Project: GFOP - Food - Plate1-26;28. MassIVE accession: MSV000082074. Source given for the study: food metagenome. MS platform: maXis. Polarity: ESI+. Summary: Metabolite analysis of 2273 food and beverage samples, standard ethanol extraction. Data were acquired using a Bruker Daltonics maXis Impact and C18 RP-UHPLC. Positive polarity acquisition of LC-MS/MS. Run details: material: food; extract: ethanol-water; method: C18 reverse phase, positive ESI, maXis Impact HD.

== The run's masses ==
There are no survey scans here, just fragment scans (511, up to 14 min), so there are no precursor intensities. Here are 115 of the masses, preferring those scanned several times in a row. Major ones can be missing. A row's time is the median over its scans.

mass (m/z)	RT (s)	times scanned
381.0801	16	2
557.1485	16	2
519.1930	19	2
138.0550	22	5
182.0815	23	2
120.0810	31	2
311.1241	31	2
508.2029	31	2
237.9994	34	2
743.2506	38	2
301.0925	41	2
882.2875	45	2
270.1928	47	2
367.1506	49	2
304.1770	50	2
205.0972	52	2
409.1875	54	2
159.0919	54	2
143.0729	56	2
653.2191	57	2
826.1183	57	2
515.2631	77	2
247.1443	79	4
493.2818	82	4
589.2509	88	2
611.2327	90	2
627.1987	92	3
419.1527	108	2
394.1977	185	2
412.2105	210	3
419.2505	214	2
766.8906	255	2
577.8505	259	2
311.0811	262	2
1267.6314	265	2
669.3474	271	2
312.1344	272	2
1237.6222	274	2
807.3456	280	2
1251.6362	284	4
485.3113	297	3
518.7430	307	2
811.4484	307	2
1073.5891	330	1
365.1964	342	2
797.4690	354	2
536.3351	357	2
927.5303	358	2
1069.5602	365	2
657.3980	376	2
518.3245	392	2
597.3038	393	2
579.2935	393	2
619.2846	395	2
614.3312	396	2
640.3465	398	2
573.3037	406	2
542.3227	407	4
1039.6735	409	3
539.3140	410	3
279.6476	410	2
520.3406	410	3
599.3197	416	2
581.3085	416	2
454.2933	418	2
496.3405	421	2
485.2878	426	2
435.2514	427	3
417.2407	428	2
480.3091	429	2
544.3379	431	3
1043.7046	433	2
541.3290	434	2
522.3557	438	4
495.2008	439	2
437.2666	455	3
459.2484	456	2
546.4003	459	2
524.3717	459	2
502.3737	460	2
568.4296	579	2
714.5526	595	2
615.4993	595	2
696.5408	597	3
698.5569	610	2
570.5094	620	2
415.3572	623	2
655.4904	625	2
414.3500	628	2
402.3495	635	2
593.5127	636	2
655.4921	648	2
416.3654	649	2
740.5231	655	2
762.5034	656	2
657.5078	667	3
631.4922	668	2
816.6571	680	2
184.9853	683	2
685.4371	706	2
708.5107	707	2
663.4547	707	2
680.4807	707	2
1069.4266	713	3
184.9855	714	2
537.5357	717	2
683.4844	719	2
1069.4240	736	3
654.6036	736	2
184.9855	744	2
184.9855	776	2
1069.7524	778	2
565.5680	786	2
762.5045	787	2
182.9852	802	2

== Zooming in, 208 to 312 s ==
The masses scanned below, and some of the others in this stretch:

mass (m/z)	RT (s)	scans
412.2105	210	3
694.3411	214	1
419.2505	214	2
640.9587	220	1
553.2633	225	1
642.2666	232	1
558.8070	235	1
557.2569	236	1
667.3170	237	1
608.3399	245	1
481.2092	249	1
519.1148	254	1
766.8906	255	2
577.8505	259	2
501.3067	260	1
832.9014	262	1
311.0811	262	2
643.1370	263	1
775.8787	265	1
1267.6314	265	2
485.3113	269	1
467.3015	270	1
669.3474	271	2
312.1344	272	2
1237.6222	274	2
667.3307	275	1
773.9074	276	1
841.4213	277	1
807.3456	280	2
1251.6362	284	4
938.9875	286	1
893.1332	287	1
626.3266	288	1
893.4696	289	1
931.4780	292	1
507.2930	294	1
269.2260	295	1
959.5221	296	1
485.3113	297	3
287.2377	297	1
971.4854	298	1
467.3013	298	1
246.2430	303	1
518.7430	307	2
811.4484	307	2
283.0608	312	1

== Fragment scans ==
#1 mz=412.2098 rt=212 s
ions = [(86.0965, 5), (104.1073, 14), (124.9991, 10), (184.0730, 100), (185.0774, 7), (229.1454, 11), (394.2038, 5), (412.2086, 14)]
A weak lead: LPC 9:1;O, C17H34NO8P, [M+H]+.
Peak formulas, by exact mass: 86.0965 C5H12N+; 104.1073 C5H14NO+; 124.9991 C2H6O4P+; 184.0730 C5H15NO4P+; 229.1454 C15H19NO+•; 412.2086 precursor

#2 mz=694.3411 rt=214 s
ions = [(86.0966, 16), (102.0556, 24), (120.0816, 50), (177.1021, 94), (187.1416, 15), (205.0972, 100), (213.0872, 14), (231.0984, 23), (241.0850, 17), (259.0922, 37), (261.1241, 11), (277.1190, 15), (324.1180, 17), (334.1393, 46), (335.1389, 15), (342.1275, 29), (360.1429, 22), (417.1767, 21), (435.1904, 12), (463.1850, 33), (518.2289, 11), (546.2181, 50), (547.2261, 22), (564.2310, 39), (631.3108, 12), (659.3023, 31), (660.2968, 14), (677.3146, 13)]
Neutral losses: NH3 to 677.3146, H2O + NH3 to 659.3023. Small ions: 102.0556 C4H8NO2+, 86.0966 C5H12N+. Often a marker: 86.0966 (leucine or isoleucine immonium); isomers are possible.

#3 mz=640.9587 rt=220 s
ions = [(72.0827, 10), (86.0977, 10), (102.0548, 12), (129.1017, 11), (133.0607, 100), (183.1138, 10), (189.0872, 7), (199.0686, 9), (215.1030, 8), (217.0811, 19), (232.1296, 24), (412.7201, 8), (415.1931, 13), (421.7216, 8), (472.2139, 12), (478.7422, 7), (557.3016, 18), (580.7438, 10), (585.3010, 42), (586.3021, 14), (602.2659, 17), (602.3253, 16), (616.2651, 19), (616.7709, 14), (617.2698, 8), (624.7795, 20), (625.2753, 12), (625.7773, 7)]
Small ions: 102.0548 C4H8NO2+.

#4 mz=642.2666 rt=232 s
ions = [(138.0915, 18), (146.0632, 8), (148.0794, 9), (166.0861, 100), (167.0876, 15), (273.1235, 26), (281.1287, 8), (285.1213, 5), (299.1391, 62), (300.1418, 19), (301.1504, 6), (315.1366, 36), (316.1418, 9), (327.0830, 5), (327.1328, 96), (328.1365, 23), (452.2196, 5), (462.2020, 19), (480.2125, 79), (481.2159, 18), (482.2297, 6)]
Neutral losses: C6H10O5 to 480.2125, C6H12O6 to 462.2020. Small ions: 138.0915 C8H12NO+.

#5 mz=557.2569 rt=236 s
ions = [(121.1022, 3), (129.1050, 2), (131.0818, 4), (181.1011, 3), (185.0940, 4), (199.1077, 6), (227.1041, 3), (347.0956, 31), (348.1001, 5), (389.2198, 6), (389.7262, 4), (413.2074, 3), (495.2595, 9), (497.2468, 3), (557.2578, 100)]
Tentative composition C25H42NaO12+. This scan alone may not settle the call.
Peak formulas, by exact mass: 121.1022 C9H13+; 181.1011 C14H13+; 185.0940 C11H14NaO+; 227.1041 C13H16NaO2+; 347.0956 C12H20NaO10+; 557.2578 precursor

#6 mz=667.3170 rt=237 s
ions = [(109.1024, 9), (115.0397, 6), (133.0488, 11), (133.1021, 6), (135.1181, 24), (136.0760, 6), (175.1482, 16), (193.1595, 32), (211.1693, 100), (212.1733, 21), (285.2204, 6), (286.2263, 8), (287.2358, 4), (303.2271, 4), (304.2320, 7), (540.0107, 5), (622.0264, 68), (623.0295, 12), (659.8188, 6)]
Likely formula C30H50O16 ([M+H]+, ion C30H51O16+).
Peak formulas, by exact mass: 115.0397 C5H7O3+; 133.0488 C5H9O4+; 133.1021 C10H13+; 175.1482 C13H19+; 193.1595 C13H21O+; 211.1693 C13H23O2+

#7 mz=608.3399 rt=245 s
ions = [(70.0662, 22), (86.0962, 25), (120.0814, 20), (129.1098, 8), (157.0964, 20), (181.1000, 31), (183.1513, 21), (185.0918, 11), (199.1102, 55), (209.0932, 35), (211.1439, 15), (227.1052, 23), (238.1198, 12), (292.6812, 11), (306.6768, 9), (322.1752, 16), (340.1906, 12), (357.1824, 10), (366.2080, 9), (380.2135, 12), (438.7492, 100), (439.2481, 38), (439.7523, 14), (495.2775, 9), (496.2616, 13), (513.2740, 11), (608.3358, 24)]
Small ions: 120.0814 C8H10N+, 86.0962 C5H12N+. Often a marker: 120.0814 (phenylalanine immonium), 86.0962 (leucine or isoleucine immonium); isomers are possible.

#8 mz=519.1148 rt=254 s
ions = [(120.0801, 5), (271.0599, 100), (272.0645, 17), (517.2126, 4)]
Tentative composition C24H23O13+.
Ranked candidates for C24H23O13 [M]+: Pelargonidin 3-O-(6-O-malonyl-glucoside), O=C(O)CC(=O)OCC1OC(Oc2cc3c(O)cc(O)cc3[o+]c2-c2ccc(O)cc2)C(O)C(O)C1O (0.23); something else (0.77)
Peak formulas, by exact mass: 271.0599 C15H11O5+

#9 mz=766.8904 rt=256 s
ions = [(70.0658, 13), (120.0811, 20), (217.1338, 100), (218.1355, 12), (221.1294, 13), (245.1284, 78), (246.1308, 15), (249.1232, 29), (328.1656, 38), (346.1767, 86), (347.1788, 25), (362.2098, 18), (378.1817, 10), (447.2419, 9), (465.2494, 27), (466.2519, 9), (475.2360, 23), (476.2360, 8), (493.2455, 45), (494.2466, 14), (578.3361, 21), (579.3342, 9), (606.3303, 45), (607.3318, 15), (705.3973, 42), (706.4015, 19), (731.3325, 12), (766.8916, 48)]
Small ions: 120.0811 C8H10N+, 70.0658 C4H8N+. Often a marker: 120.0811 (phenylalanine immonium); isomers are possible.

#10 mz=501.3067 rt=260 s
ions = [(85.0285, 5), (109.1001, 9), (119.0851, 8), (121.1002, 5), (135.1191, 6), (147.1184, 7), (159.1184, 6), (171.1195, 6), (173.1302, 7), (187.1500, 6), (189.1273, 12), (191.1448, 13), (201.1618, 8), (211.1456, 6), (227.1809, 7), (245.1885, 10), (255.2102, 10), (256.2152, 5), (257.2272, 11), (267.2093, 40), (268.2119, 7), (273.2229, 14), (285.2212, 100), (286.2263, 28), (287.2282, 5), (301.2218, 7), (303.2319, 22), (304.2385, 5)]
Likely formula C26H44O9 ([M+H]+, ion C26H45O9+).

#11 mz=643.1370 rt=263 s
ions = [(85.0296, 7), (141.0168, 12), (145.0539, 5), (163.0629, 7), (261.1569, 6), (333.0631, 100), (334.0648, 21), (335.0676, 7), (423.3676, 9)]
Tentative composition C24H28N8NaO8S2+.
Peak formulas, by exact mass: 145.0539 C4H9N4S+

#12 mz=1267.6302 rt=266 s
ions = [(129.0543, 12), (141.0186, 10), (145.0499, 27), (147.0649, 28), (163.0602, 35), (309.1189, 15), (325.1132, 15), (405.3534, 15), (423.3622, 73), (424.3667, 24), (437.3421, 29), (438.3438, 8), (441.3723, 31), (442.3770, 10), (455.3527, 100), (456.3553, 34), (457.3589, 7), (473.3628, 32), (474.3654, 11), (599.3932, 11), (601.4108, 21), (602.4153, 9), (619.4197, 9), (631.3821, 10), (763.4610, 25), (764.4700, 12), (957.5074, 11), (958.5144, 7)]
Likely formula C60H98O28 ([M+H]+, ion C60H99O28+). This scan alone may not settle the call.
Peak formulas, by exact mass: 129.0543 C6H9O3+; 141.0186 C6H5O4+; 145.0499 C6H9O4+; 147.0649 C6H11O4+; 163.0602 C6H11O5+; 309.1189 C12H21O9+; 325.1132 C12H21O10+; 405.3534 C30H45+; 423.3622 C30H47O+; 437.3421 C30H45O2+; 441.3723 C30H49O2+; 455.3527 C30H47O3+; 473.3628 C30H49O4+; 763.4610 C42H67O12+; 764.4700 C42H68O12+•; 957.5074 C48H77O19+

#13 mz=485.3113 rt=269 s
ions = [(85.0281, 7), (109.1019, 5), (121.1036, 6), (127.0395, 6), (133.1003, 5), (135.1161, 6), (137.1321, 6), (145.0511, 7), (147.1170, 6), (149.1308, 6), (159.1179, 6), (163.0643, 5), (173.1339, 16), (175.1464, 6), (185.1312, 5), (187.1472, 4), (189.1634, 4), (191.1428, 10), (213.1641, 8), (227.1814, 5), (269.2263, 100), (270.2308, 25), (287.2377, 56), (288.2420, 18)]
Small ions: 147.1170 C11H15+, 145.0511 C7H5N4+, 137.1321 C10H17+, 127.0395 C6H7O3+, 85.0281 C4H5O2+.

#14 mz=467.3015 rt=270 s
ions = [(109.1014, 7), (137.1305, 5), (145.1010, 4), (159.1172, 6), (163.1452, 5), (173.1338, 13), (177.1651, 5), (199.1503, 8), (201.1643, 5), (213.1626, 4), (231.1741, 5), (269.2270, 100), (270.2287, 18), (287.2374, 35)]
Tentative composition C26H43O7+.
Peak formulas, by exact mass: 109.1014 C8H13+; 145.1010 C11H13+; 159.1172 C12H15+; 201.1643 C15H21+; 231.1741 C16H23O+; 269.2270 C20H29+; 287.2374 C20H31O+

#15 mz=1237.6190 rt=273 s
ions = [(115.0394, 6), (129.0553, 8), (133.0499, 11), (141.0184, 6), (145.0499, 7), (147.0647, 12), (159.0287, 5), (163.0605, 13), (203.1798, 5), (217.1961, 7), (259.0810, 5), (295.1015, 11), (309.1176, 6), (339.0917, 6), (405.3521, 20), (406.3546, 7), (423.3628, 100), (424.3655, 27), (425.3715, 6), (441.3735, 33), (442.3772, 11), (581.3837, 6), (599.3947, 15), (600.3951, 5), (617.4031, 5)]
Likely formula C59H96O27 ([M+H]+, ion C59H97O27+).
Ranked candidates for C59H96O27 [M+H]+: CC1OC(OC2C(OC3C(C(=O)O)OC(OC4CCC5(C)C(CCC6(C)C5CCC57OCC8(CCC(C)(C)CC85)C(O)CC67C)C4(C)C)C(OC4OC(CO)C(OC5OC(CO)C(O)C5O)C(O)C4O)C3O)OC(CO)C(O)C2O)C(O)C(O)C1O (0.07); CC1OC(OC2C(OC3C(O)C(C(=O)O)OC(OC4CCC5(C)C(CCC6(C)C5CCC57OCC8(CCC(C)(C)CC85)C(O)CC67C)C4(C)C)C3OC3OC(CO)C(OC4OCC(O)C(O)C4O)C(O)C3O)OC(CO)C(O)C2O)C(O)C(O)C1O (0.06); CC1OC(OC2C(OC3C(OC4CCC5(C)C(CCC6(C)C5CC=C5C7CC(C)(C)CC(OC8OCC(O)C(O)C8OC8OC(CO)C(O)C(O)C8O)C7(C)CCC56C)C4(C)CO)OC(C(=O)O)C(O)C3O)OC(CO)C(O)C2O)C(O)C(O)C1O (0.04); something else (0.83)
Peak formulas, by exact mass: 115.0394 C5H7O3+; 129.0553 C6H9O3+; 133.0499 C5H9O4+; 141.0184 C6H5O4+; 145.0499 C6H9O4+; 147.0647 C6H11O4+; 159.0287 C6H7O5+; 163.0605 C6H11O5+; 203.1798 C15H23+; 217.1961 C16H25+; 259.0810 C11H15O7+; 309.1176 C12H21O9+; 339.0917 C12H19O11+; 405.3521 C30H45+; 423.3628 C30H47O+; 441.3735 C30H49O2+

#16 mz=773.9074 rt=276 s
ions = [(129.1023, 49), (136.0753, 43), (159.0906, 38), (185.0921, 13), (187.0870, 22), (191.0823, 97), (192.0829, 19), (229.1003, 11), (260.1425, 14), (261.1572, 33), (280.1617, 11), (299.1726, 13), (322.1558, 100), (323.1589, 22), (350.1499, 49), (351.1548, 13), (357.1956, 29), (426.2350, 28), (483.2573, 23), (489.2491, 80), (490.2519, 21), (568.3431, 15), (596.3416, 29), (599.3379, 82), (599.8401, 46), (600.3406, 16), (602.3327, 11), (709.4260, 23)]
Small ions: 129.1023 C6H13N2O+.

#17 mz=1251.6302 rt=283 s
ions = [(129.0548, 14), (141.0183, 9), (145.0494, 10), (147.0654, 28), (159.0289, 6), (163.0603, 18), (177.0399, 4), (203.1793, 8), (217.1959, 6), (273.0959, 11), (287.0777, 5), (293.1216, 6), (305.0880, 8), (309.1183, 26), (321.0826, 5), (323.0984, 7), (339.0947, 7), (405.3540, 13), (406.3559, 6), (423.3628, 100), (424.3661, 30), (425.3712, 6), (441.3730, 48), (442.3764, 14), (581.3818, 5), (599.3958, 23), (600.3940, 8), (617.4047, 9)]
Small ions: 163.0603 C6H11O5+, 159.0289 C6H7O5+, 147.0654 C6H11O4+, 141.0183 C6H5O4+, 129.0548 C6H9O3+. Often a marker: 163.0603 (hexose oxonium); isomers are possible.

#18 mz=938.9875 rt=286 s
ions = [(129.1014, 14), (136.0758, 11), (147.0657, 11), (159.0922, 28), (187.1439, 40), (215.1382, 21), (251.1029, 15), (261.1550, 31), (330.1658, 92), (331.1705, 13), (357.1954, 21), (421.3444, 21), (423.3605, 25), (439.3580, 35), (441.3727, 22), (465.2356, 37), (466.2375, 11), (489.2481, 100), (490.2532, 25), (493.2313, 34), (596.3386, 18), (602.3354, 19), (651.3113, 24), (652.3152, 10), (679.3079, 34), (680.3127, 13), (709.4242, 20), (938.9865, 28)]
Small ions: 159.0922 C10H11N2+, 147.0657 C6H11O4+, 136.0758 C8H10NO+. Often a marker: 159.0922 (tryptophan immonium); isomers are possible.

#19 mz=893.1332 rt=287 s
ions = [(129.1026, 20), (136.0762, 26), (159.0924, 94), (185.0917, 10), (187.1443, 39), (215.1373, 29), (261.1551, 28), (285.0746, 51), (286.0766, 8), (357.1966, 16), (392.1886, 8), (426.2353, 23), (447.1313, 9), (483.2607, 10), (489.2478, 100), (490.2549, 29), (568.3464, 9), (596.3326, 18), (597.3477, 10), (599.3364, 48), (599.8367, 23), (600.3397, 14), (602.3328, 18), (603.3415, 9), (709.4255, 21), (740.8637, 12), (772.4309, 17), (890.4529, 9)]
Small ions: 136.0762 C8H10NO+, 129.1026 C6H13N2O+. Often a marker: 136.0762 (tyrosine immonium); isomers are possible.

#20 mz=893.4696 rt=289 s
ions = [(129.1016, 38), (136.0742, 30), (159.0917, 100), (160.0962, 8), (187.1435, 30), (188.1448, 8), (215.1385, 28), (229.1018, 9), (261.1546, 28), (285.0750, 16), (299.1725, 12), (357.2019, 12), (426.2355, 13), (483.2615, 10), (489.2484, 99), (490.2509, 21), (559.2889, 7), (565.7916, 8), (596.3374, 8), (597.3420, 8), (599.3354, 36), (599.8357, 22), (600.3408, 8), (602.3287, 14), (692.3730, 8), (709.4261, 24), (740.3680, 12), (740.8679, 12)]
Small ions: 159.0917 C10H11N2+. Often a marker: 159.0917 (tryptophan immonium); isomers are possible.

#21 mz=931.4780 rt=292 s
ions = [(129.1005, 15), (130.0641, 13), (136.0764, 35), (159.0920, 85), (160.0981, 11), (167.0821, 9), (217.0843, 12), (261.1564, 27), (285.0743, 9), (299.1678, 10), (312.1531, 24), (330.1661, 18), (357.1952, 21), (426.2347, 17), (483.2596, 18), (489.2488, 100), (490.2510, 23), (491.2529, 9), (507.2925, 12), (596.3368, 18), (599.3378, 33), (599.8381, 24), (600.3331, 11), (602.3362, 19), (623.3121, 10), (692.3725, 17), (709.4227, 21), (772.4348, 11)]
Small ions: 167.0821 C8H11N2O2+, 159.0920 C10H11N2+. Often a marker: 159.0920 (tryptophan immonium); isomers are possible.

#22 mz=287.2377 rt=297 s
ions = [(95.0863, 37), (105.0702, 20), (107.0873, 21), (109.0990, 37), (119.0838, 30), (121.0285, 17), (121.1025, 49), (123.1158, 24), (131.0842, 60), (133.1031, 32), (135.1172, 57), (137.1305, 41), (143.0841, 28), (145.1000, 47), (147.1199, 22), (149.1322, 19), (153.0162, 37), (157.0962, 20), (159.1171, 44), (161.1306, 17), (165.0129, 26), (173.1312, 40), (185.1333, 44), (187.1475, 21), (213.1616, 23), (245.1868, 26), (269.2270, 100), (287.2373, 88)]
Ion formula C20H31O+; adduct and structure open.

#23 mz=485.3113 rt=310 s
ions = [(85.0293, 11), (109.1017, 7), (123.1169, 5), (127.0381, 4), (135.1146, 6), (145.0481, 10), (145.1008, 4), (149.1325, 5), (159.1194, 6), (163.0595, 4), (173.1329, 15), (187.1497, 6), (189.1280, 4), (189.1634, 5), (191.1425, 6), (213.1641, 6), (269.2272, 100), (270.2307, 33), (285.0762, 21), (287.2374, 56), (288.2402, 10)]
Likely formula C26H44O8 ([M+H]+, ion C26H45O8+). Some main peaks are unassigned, so the spectrum may be mixed.

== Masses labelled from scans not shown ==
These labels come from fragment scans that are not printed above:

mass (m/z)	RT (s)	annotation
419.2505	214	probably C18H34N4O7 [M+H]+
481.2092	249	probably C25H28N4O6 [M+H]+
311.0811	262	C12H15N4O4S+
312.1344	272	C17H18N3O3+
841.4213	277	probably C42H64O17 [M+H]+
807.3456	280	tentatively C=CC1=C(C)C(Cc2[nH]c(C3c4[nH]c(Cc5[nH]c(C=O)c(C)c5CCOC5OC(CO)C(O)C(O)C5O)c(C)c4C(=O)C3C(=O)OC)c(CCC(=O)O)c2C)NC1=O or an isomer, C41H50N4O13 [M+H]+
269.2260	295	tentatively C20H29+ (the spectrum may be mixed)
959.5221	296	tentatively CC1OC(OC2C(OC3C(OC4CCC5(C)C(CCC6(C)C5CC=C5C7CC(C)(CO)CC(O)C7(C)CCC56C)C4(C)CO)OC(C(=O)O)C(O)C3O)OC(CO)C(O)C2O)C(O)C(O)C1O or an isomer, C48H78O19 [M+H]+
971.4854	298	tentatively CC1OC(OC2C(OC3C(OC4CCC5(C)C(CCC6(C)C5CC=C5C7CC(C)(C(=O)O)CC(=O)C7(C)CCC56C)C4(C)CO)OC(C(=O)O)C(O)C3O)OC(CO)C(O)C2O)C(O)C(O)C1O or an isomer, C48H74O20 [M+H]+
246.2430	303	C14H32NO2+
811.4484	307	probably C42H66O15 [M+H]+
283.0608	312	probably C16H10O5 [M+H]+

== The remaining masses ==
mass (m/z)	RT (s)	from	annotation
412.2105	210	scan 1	tentatively LPC 9:1;O, C17H34NO8P [M+H]+
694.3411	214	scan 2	unlabelled
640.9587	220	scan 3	unlabelled
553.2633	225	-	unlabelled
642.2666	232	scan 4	unlabelled
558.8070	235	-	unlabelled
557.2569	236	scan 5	tentatively C25H42NaO12+
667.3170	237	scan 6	probably C30H50O16 [M+H]+
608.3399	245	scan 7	unlabelled
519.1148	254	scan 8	tentatively C24H23O13+
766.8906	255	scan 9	unlabelled
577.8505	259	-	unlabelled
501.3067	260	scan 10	probably C26H44O9 [M+H]+
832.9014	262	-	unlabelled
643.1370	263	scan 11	tentatively C24H28N8NaO8S2+
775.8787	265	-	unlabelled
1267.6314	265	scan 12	probably C60H98O28 [M+H]+
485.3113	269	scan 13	unlabelled
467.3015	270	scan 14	tentatively C26H43O7+
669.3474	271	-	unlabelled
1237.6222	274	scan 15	probably C59H96O27 [M+H]+
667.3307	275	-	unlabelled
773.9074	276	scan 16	unlabelled
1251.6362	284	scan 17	unlabelled
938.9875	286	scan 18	unlabelled
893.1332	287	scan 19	unlabelled
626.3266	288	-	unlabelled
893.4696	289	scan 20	unlabelled
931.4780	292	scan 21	unlabelled
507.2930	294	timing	probably [M+Na]+ of the molecule that gives 485.3113 (C26H44O8)
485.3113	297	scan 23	probably C26H44O8 [M+H]+ (the spectrum may be mixed)
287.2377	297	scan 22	probably C20H31O+
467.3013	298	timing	probably [M+H-H2O]+ of the molecule that gives 485.3113 (C26H44O8)
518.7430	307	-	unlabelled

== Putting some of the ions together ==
- At 297 s, 3 masses probably come from one molecule, C26H44O8: 485.3113 [M+H]+, 507.2930 [M+Na]+ and 467.3013 [M+H-H2O]+.